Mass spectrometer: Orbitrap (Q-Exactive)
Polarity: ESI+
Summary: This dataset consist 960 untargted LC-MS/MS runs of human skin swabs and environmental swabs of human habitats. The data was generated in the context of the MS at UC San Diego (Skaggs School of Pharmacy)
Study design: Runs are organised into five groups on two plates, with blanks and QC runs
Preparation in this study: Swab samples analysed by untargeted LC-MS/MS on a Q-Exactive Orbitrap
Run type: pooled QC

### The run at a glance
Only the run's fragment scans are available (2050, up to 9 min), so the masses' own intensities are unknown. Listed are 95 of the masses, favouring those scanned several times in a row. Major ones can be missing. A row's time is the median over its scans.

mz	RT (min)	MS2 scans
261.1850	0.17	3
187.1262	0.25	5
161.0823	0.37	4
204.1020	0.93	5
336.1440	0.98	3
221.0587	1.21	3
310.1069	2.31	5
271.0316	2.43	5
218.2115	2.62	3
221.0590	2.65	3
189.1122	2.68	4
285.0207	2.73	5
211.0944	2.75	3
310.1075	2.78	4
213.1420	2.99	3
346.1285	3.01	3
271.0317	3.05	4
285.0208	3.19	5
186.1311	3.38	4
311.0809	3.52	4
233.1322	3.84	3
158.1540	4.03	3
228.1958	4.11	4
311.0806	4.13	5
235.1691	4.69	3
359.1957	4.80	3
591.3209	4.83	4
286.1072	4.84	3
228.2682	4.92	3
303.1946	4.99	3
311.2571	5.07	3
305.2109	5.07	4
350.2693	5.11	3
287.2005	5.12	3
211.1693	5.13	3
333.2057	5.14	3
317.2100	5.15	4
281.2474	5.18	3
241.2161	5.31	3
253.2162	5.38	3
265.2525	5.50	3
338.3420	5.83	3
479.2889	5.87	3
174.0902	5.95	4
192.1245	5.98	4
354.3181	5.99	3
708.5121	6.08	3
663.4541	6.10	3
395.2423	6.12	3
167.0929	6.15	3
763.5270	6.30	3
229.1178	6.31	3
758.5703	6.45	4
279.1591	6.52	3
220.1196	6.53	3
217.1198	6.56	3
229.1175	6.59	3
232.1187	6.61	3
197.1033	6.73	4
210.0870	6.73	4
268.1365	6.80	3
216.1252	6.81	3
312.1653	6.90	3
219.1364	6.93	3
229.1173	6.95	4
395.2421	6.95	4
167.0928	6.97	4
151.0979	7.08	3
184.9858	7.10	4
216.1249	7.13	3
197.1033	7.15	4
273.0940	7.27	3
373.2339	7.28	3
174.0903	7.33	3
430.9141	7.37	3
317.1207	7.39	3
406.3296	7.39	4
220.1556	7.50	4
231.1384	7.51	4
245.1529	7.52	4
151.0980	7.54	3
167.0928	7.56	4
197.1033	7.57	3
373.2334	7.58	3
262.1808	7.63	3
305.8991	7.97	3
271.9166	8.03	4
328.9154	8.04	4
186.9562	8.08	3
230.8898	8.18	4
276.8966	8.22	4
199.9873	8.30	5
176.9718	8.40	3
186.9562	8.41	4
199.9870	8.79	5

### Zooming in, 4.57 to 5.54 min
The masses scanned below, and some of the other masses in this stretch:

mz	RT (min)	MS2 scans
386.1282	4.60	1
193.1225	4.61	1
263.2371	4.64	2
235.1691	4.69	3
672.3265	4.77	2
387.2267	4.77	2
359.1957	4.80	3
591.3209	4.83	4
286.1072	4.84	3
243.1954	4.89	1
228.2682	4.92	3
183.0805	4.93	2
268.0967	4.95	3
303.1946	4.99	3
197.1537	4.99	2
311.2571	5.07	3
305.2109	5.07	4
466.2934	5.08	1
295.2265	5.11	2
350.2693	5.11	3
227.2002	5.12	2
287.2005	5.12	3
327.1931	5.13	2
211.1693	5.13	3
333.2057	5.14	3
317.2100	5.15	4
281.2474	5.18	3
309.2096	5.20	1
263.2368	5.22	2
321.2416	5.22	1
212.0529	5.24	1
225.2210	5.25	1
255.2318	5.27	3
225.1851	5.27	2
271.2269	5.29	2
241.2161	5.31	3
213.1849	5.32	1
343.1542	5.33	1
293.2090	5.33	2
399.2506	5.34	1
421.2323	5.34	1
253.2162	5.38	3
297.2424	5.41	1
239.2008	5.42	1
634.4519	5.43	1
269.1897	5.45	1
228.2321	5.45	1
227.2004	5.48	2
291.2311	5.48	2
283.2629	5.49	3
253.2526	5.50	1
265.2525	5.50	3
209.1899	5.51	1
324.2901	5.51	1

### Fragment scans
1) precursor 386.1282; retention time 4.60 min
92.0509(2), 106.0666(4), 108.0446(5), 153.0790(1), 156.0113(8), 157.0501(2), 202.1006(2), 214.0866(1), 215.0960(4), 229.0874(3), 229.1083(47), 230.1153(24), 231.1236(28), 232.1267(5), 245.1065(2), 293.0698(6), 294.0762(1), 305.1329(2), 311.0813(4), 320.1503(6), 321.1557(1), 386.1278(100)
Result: Likely formula C18H19N5O3S ([M+H]+, ion C18H20N5O3S+). (p = 0.98). Likely class: Benzene and substituted derivatives.
Ranked candidates for C18H19N5O3S [M+H]+: Nc1ccc(S(=O)(=O)Nc2nc3ccccc3nc2N2CCOCC2)cc1, p=0.11; something else, p=0.89
Peaks: 108.0446 = C6H6NO+; 156.0113 = C6H6NO2S+; 215.0960 = C8H15N4OS+; 229.0874 = C14H13O3+; 229.1083 = C12H13N4O+; 231.1236 = C12H15N4O+; 320.1503 = C18H18N5O+; 386.1278 = C18H20N5O3S+ (precursor)

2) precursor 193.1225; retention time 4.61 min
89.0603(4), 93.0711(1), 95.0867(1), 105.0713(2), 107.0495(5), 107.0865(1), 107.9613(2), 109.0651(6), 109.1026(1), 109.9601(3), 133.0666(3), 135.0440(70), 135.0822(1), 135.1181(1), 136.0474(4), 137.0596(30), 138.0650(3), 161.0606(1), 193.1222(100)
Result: Likely formula C12H16O2 ([M+H]+, ion C12H17O2+). (p = 0.82).
Peaks: 107.0495 = C7H7O+; 109.0651 = C7H9O+; 135.0440 = C8H7O2+; 137.0596 = C8H9O2+; 193.1222 = C12H17O2+ (precursor)

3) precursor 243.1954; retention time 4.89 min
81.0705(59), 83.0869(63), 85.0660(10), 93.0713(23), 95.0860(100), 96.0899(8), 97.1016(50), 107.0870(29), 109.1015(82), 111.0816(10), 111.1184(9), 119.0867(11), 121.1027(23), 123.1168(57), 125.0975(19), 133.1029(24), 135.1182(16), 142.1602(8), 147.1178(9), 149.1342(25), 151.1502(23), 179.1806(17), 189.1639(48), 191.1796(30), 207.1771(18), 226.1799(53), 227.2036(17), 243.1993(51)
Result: Likely formula C14H26O3 ([M+H]+, ion C14H27O3+). (p = 0.90).
Ranked candidates for C14H26O3 [M+H]+: 13-keto myristic acid, CC(=O)CCCCCCCCCCCC(=O)O, p=0.10; something else, p=0.90
Peaks: 81.0705 = C6H9+; 95.0860 = C7H11+; 97.1016 = C7H13+; 109.1015 = C8H13+; 111.0816 = C7H11O+; 119.0867 = C9H11+; 123.1168 = C9H15+; 147.1178 = C11H15+; 179.1806 = C13H23+; 189.1639 = C14H21+

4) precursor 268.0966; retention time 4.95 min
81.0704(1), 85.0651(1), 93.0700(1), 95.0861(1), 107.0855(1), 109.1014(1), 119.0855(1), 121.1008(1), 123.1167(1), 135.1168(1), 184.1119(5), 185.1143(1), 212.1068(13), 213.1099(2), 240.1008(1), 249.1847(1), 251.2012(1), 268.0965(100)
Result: Ion formula C16H14NO3+; adduct and structure open. (p = 0.99).
Peaks: 81.0704 = C6H9+; 93.0700 = C7H9+; 184.1119 = C13H14N+; 212.1068 = C14H14NO+; 268.0965 = C16H14NO3+ (precursor)

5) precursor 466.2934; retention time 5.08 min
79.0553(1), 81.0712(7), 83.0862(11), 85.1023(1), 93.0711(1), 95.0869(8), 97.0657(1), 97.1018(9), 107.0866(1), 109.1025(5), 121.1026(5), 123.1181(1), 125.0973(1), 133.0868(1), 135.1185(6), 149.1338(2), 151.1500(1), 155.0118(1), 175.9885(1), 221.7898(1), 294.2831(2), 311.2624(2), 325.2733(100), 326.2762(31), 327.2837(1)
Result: LPE 17:1, C22H44NO7P, [M+H]+; lysophosphatidylethanolamine by its class-specific fragments.
Peaks: 83.0862 = C6H11+; 97.1018 = C7H13+

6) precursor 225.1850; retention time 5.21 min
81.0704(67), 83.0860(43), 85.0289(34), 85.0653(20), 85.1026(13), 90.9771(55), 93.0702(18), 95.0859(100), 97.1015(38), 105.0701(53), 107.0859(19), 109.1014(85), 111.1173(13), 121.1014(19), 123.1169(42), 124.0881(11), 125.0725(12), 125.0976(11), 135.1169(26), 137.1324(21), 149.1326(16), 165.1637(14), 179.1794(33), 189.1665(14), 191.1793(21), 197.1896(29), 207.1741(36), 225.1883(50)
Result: Ion formula C14H25O2+; adduct and structure open. (p = 0.99).
Peaks: 81.0704 = C6H9+; 83.0860 = C6H11+; 85.0289 = C4H5O2+; 85.0653 = C5H9O+; 93.0702 = C7H9+; 95.0859 = C7H11+; 97.1015 = C7H13+; 105.0701 = C8H9+; 107.0859 = C8H11+; 109.1014 = C8H13+; 111.1173 = C8H15+; 121.1014 = C9H13+; 123.1169 = C9H15+; 135.1169 = C10H15+; 137.1324 = C10H17+; 149.1326 = C11H17+; 165.1637 = C12H21+; 179.1794 = C13H23+; 197.1896 = C13H25O+; 207.1741 = C14H23O+

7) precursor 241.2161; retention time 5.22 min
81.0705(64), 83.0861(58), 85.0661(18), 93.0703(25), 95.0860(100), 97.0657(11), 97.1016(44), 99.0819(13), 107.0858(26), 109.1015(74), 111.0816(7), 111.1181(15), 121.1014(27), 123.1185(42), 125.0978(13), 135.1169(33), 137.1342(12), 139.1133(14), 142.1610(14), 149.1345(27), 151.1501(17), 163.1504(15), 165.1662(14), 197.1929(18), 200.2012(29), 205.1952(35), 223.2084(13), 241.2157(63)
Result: Likely formula C15H28O2 ([M+H]+, ion C15H29O2+). (p = 0.87).
Peaks: 81.0705 = C6H9+; 83.0861 = C6H11+; 93.0703 = C7H9+; 95.0860 = C7H11+; 97.0657 = C6H9O+; 97.1016 = C7H13+; 107.0858 = C8H11+; 109.1015 = C8H13+; 111.0816 = C7H11O+; 111.1181 = C8H15+; 121.1014 = C9H13+; 205.1952 = C15H25+; 241.2157 = C15H29O2+ (precursor)

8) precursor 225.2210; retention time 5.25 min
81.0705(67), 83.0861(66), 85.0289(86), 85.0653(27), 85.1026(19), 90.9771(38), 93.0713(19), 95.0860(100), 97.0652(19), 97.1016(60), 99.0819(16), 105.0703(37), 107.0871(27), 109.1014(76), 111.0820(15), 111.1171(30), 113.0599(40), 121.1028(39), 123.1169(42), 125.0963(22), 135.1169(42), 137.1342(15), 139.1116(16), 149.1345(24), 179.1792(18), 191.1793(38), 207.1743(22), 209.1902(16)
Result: Ion formula C15H29O+; adduct and structure open. (p = 0.99).
Peaks: 81.0705 = C6H9+; 83.0861 = C6H11+; 85.0653 = C5H9O+; 95.0860 = C7H11+; 97.0652 = C6H9O+; 97.1016 = C7H13+; 109.1014 = C8H13+; 111.1171 = C8H15+; 123.1169 = C9H15+; 125.0963 = C8H13O+; 139.1116 = C9H15O+; 179.1792 = C13H23+; 191.1793 = C14H23+; 209.1902 = C14H25O+

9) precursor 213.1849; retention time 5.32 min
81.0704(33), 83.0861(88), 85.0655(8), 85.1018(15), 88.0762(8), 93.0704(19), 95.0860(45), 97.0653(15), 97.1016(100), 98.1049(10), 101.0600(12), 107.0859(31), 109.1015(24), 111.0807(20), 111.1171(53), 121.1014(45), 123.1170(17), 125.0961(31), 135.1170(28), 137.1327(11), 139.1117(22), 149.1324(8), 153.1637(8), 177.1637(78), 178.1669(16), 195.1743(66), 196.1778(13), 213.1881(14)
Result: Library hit: delta-Tridecalactone; C13H24O2; [M+H]+; CCCCCCCCC1CCCC(=O)O1.
Peaks: 81.0704 = C6H9+; 83.0861 = C6H11+; 85.1018 = C6H13+; 93.0704 = C7H9+; 95.0860 = C7H11+; 97.1016 = C7H13+; 101.0600 = C5H9O2+; 107.0859 = C8H11+; 109.1015 = C8H13+; 111.1171 = C8H15+; 123.1170 = C9H15+; 125.0961 = C8H13O+; 135.1170 = C10H15+; 137.1327 = C10H17+; 139.1117 = C9H15O+; 149.1324 = C11H17+; 177.1637 = C13H21+; 195.1743 = C13H23O+

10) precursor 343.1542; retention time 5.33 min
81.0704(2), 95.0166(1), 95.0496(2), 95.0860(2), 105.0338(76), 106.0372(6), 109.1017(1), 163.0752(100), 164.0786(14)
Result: Ion formula C20H23O5+; adduct and structure open. (p = 1.00).
Peaks: 105.0338 = C7H5O+; 163.0752 = C10H11O2+

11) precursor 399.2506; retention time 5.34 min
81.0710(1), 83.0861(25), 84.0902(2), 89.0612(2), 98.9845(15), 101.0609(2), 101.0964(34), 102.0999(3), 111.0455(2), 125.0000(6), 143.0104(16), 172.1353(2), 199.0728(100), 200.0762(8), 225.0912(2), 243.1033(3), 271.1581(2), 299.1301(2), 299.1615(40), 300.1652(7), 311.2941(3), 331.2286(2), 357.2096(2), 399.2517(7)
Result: [M+H]+ of C18H39O7P. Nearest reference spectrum Tri(butoxyethyl)phosphate, CCCCOCCOP(=O)(OCCOCCCC)OCCOCCCC; the fit is partial, so an isomer is as likely.
Peaks: 83.0861 = C6H11+; 98.9845 = H4O4P+; 101.0964 = C6H13O+; 125.0000 = C2H6O4P+; 143.0104 = C2H8O5P+; 199.0728 = C6H16O5P+; 299.1615 = C12H28O6P+; 399.2517 = C18H40O7P+ (precursor)

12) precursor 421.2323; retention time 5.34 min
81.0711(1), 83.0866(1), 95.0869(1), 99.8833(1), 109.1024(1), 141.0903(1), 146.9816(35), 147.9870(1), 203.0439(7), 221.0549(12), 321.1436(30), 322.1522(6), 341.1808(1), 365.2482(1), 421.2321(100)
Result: Appears at about the same time as scan 11, and together they fit one molecule, C18H39O7P, as [M+H]+ there and [M+Na]+ here. So this ion is probably C18H39NaO7P+.
Ranked candidates for C18H39O7P [M+Na]+: Tri(butoxyethyl)phosphate, CCCCOCCOP(=O)(OCCOCCCC)OCCOCCCC, p=0.17; something else, p=0.83
Peaks: 146.9816 = C2H5NaO4P+; 221.0549 = C6H15NaO5P+; 321.1436 = C12H27NaO6P+; 421.2321 = C18H39NaO7P+ (precursor)

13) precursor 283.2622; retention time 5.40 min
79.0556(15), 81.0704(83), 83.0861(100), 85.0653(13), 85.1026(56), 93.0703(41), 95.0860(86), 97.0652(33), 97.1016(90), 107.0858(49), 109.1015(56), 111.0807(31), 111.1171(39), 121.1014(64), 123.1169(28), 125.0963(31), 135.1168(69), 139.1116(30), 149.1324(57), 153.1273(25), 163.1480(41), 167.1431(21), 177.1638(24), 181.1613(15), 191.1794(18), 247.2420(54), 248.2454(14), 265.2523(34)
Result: [M+H]+ of C18H34O2. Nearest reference: FA 18:1; the fit is partial. The chain is known only by its carbons and double bonds.
Peaks: 81.0704 = C6H9+; 83.0861 = C6H11+; 85.0653 = C5H9O+; 93.0703 = C7H9+; 95.0860 = C7H11+; 97.0652 = C6H9O+; 97.1016 = C7H13+; 107.0858 = C8H11+; 109.1015 = C8H13+; 111.0807 = C7H11O+; 111.1171 = C8H15+; 121.1014 = C9H13+; 123.1169 = C9H15+; 125.0963 = C8H13O+; 135.1168 = C10H15+; 139.1116 = C9H15O+; 149.1324 = C11H17+; 167.1431 = C11H19O+; 247.2420 = C18H31+; 265.2523 = C18H33O+

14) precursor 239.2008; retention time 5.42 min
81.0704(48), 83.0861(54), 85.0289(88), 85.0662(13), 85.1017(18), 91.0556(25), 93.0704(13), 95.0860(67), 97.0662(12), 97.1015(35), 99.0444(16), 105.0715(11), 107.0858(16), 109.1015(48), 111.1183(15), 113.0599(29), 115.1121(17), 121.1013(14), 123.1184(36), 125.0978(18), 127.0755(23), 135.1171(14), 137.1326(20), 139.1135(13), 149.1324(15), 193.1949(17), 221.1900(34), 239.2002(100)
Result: Ion formula C15H27O2+; adduct and structure open. (p = 0.99).
Peaks: 81.0704 = C6H9+; 83.0861 = C6H11+; 85.0289 = C4H5O2+; 85.1017 = C6H13+; 93.0704 = C7H9+; 95.0860 = C7H11+; 97.1015 = C7H13+; 99.0444 = C5H7O2+; 107.0858 = C8H11+; 109.1015 = C8H13+; 113.0599 = C6H9O2+; 115.1121 = C7H15O+; 121.1013 = C9H13+; 127.0755 = C7H11O2+; 135.1171 = C10H15+; 137.1326 = C10H17+; 149.1324 = C11H17+; 193.1949 = C14H25+; 221.1900 = C15H25O+; 239.2002 = C15H27O2+ (precursor)

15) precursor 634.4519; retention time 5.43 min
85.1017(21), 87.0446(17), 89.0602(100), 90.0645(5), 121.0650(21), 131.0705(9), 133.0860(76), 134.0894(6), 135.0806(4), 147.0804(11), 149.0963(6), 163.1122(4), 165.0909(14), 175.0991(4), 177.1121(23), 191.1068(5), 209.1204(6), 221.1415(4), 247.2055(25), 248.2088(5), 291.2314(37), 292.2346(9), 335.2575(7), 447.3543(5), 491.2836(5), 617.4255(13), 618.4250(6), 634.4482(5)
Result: Neutral formula C33H60O10 ([M+NH4]+); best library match Nonoxynol-9, SMILES CCCCCCCCCc1ccc(OCCOCCOCCOCCOCCOCCOCCOCCOCCO)cc1.
Peaks: 85.1017 = C6H13+; 87.0446 = C4H7O2+; 89.0602 = C4H9O2+; 121.0650 = C8H9O+; 131.0705 = C6H11O3+; 133.0860 = C6H13O3+; 135.0806 = C9H11O+; 147.0804 = C10H11O+; 149.0963 = C10H13O+; 163.1122 = C11H15O+; 165.0909 = C10H13O2+; 177.1121 = C8H17O4+; 191.1068 = C12H15O2+; 247.2055 = C17H27O+; 617.4255 = C33H61O10+; 634.4482 = C33H64NO10+ (precursor)

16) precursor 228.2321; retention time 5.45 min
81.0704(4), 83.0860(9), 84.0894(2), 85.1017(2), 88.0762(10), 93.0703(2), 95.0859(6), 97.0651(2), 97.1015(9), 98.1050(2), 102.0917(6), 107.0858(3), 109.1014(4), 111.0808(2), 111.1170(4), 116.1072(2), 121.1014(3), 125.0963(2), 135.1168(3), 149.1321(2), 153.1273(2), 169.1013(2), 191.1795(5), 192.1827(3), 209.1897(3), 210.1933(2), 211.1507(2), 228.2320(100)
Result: Ion formula C14H30NO+; adduct and structure open. (p = 0.99).
Peaks: 81.0704 = C6H9+; 83.0860 = C6H11+; 85.1017 = C6H13+; 88.0762 = C4H10NO+; 93.0703 = C7H9+; 95.0859 = C7H11+; 97.0651 = C6H9O+; 97.1015 = C7H13+; 102.0917 = C5H12NO+; 107.0858 = C8H11+; 109.1014 = C8H13+; 111.0808 = C7H11O+; 111.1170 = C8H15+; 116.1072 = C6H14NO+; 121.1014 = C9H13+; 125.0963 = C8H13O+; 228.2320 = C14H30NO+ (precursor)

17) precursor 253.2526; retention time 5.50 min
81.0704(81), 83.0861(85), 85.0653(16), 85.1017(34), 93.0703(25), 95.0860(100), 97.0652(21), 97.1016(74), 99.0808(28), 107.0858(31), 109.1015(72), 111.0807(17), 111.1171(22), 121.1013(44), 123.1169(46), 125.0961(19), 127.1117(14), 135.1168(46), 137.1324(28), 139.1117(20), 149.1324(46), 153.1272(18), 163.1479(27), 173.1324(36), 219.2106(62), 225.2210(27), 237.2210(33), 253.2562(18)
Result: Ion formula C17H33O+; adduct and structure open. (p = 1.00).
Peaks: 81.0704 = C6H9+; 83.0861 = C6H11+; 85.0653 = C5H9O+; 85.1017 = C6H13+; 93.0703 = C7H9+; 95.0860 = C7H11+; 97.0652 = C6H9O+; 97.1016 = C7H13+; 99.0808 = C6H11O+; 107.0858 = C8H11+; 109.1015 = C8H13+; 111.0807 = C7H11O+; 111.1171 = C8H15+; 121.1013 = C9H13+; 123.1169 = C9H15+; 125.0961 = C8H13O+; 127.1117 = C8H15O+; 135.1168 = C10H15+; 137.1324 = C10H17+; 139.1117 = C9H15O+; 153.1272 = C10H17O+; 219.2106 = C16H27+; 225.2210 = C15H29O+; 237.2210 = C16H29O+; 253.2562 = C17H33O+ (precursor)

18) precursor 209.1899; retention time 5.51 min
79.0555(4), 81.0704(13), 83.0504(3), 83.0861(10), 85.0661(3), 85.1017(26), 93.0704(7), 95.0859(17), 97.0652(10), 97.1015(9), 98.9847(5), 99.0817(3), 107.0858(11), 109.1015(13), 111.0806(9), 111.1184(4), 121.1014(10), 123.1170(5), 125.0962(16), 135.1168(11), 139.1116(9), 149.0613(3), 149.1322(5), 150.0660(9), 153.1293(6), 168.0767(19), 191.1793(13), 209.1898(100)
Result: Ion formula C14H25O+; adduct and structure open. (p = 1.00).
Peaks: 81.0704 = C6H9+; 83.0861 = C6H11+; 85.1017 = C6H13+; 93.0704 = C7H9+; 95.0859 = C7H11+; 97.0652 = C6H9O+; 97.1015 = C7H13+; 99.0817 = C6H11O+; 107.0858 = C8H11+; 109.1015 = C8H13+; 111.0806 = C7H11O+; 121.1014 = C9H13+; 123.1170 = C9H15+; 125.0962 = C8H13O+; 135.1168 = C10H15+; 139.1116 = C9H15O+; 149.1322 = C11H17+; 191.1793 = C14H23+; 209.1898 = C14H25O+ (precursor)

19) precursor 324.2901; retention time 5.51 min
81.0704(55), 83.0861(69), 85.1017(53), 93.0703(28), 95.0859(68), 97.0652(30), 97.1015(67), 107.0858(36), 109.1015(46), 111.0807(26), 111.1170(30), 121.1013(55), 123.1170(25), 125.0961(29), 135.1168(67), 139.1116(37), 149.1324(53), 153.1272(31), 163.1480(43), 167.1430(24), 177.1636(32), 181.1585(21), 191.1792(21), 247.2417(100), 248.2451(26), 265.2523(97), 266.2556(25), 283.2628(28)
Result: Ion formula C20H38NO2+; adduct and structure open. (p = 0.98).
Peaks: 81.0704 = C6H9+; 83.0861 = C6H11+; 85.1017 = C6H13+; 93.0703 = C7H9+; 95.0859 = C7H11+; 97.0652 = C6H9O+; 97.1015 = C7H13+; 107.0858 = C8H11+; 109.1015 = C8H13+; 111.0807 = C7H11O+; 111.1170 = C8H15+; 121.1013 = C9H13+; 123.1170 = C9H15+; 125.0961 = C8H13O+; 135.1168 = C10H15+; 139.1116 = C9H15O+; 149.1324 = C11H17+; 153.1272 = C10H17O+; 163.1480 = C12H19+; 167.1430 = C11H19O+; 177.1636 = C13H21+; 181.1585 = C12H21O+; 191.1792 = C14H23+; 247.2417 = C18H31+; 265.2523 = C18H33O+

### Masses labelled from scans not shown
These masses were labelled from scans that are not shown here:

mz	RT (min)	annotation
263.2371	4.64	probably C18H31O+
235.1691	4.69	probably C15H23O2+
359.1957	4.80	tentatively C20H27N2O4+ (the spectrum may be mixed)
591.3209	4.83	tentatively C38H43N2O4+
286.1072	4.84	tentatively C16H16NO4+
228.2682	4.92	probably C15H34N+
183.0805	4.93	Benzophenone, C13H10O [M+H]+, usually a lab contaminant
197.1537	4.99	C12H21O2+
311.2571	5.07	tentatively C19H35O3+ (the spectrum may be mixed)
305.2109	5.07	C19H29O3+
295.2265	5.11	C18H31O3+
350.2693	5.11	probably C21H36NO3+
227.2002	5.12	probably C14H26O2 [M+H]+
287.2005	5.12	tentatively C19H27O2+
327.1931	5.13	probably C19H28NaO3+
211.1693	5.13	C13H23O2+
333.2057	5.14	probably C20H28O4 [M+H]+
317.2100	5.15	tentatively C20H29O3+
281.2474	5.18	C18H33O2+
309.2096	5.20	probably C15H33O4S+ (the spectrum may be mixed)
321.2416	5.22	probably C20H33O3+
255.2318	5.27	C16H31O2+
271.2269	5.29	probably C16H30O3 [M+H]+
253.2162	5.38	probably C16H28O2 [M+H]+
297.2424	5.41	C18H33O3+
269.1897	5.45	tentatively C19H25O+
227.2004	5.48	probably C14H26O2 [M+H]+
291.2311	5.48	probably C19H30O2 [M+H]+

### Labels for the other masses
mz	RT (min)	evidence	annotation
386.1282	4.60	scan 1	probably C18H19N5O3S [M+H]+
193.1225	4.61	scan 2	probably C12H16O2 [M+H]+
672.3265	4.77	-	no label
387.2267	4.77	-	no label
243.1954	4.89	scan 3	probably C14H26O3 [M+H]+
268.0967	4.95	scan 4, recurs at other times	C16H14NO3+ (perhaps background, or a peak's tail)
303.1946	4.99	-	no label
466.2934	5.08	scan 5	LPE 17:1, C22H44NO7P [M+H]+
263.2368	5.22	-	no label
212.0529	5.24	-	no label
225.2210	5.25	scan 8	C15H29O+
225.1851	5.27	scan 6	C14H25O2+
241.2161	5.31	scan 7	probably C15H28O2 [M+H]+
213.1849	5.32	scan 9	putatively delta-Tridecalactone, C13H24O2 [M+H]+
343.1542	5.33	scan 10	C20H23O5+
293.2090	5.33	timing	probably [M+Na]+ of the molecule that gives 271.2269 (C16H30O3)
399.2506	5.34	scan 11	tentatively Tri(butoxyethyl)phosphate or an isomer, C18H39O7P [M+H]+, usually a lab contaminant
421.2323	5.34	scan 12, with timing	probably [M+Na]+ of the molecule that gives 399.2506 (tentatively Tri(butoxyethyl)phosphate or an isomer), usually a lab contaminant
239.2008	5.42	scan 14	C15H27O2+
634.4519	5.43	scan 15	putatively Nonoxynol-9, C33H60O10 [M+NH4]+, usually a lab contaminant
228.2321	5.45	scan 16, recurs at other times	C14H30NO+ (perhaps background, or a peak's tail)
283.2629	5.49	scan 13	tentatively FA 18:1 or an isomer, C18H34O2 [M+H]+
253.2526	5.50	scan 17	C17H33O+
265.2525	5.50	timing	probably [M+H-H2O]+ of the molecule that gives 283.2629 (tentatively FA 18:1 or an isomer)
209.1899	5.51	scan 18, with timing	probably [M+H-H2O]+ of the molecule that gives 227.2004 (C14H26O2)
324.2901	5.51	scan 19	C20H38NO2+

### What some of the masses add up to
- At 5.29 min, 2 masses probably come from one molecule, C16H30O3: 271.2269 [M+H]+ and 293.2090 [M+Na]+.
- At 5.34 min, 2 masses probably come from one molecule, tentatively Tri(butoxyethyl)phosphate or an isomer (C18H39O7P), usually a lab contaminant: 399.2506 [M+H]+ and 421.2323 [M+Na]+.
- At 5.48 min, 2 masses probably come from one molecule, C14H26O2: 227.2004 [M+H]+ and 209.1899 [M+H-H2O]+.
- At 5.49 min, 2 masses probably come from one molecule, tentatively FA 18:1 or an isomer (C18H34O2): 283.2629 [M+H]+ and 265.2525 [M+H-H2O]+.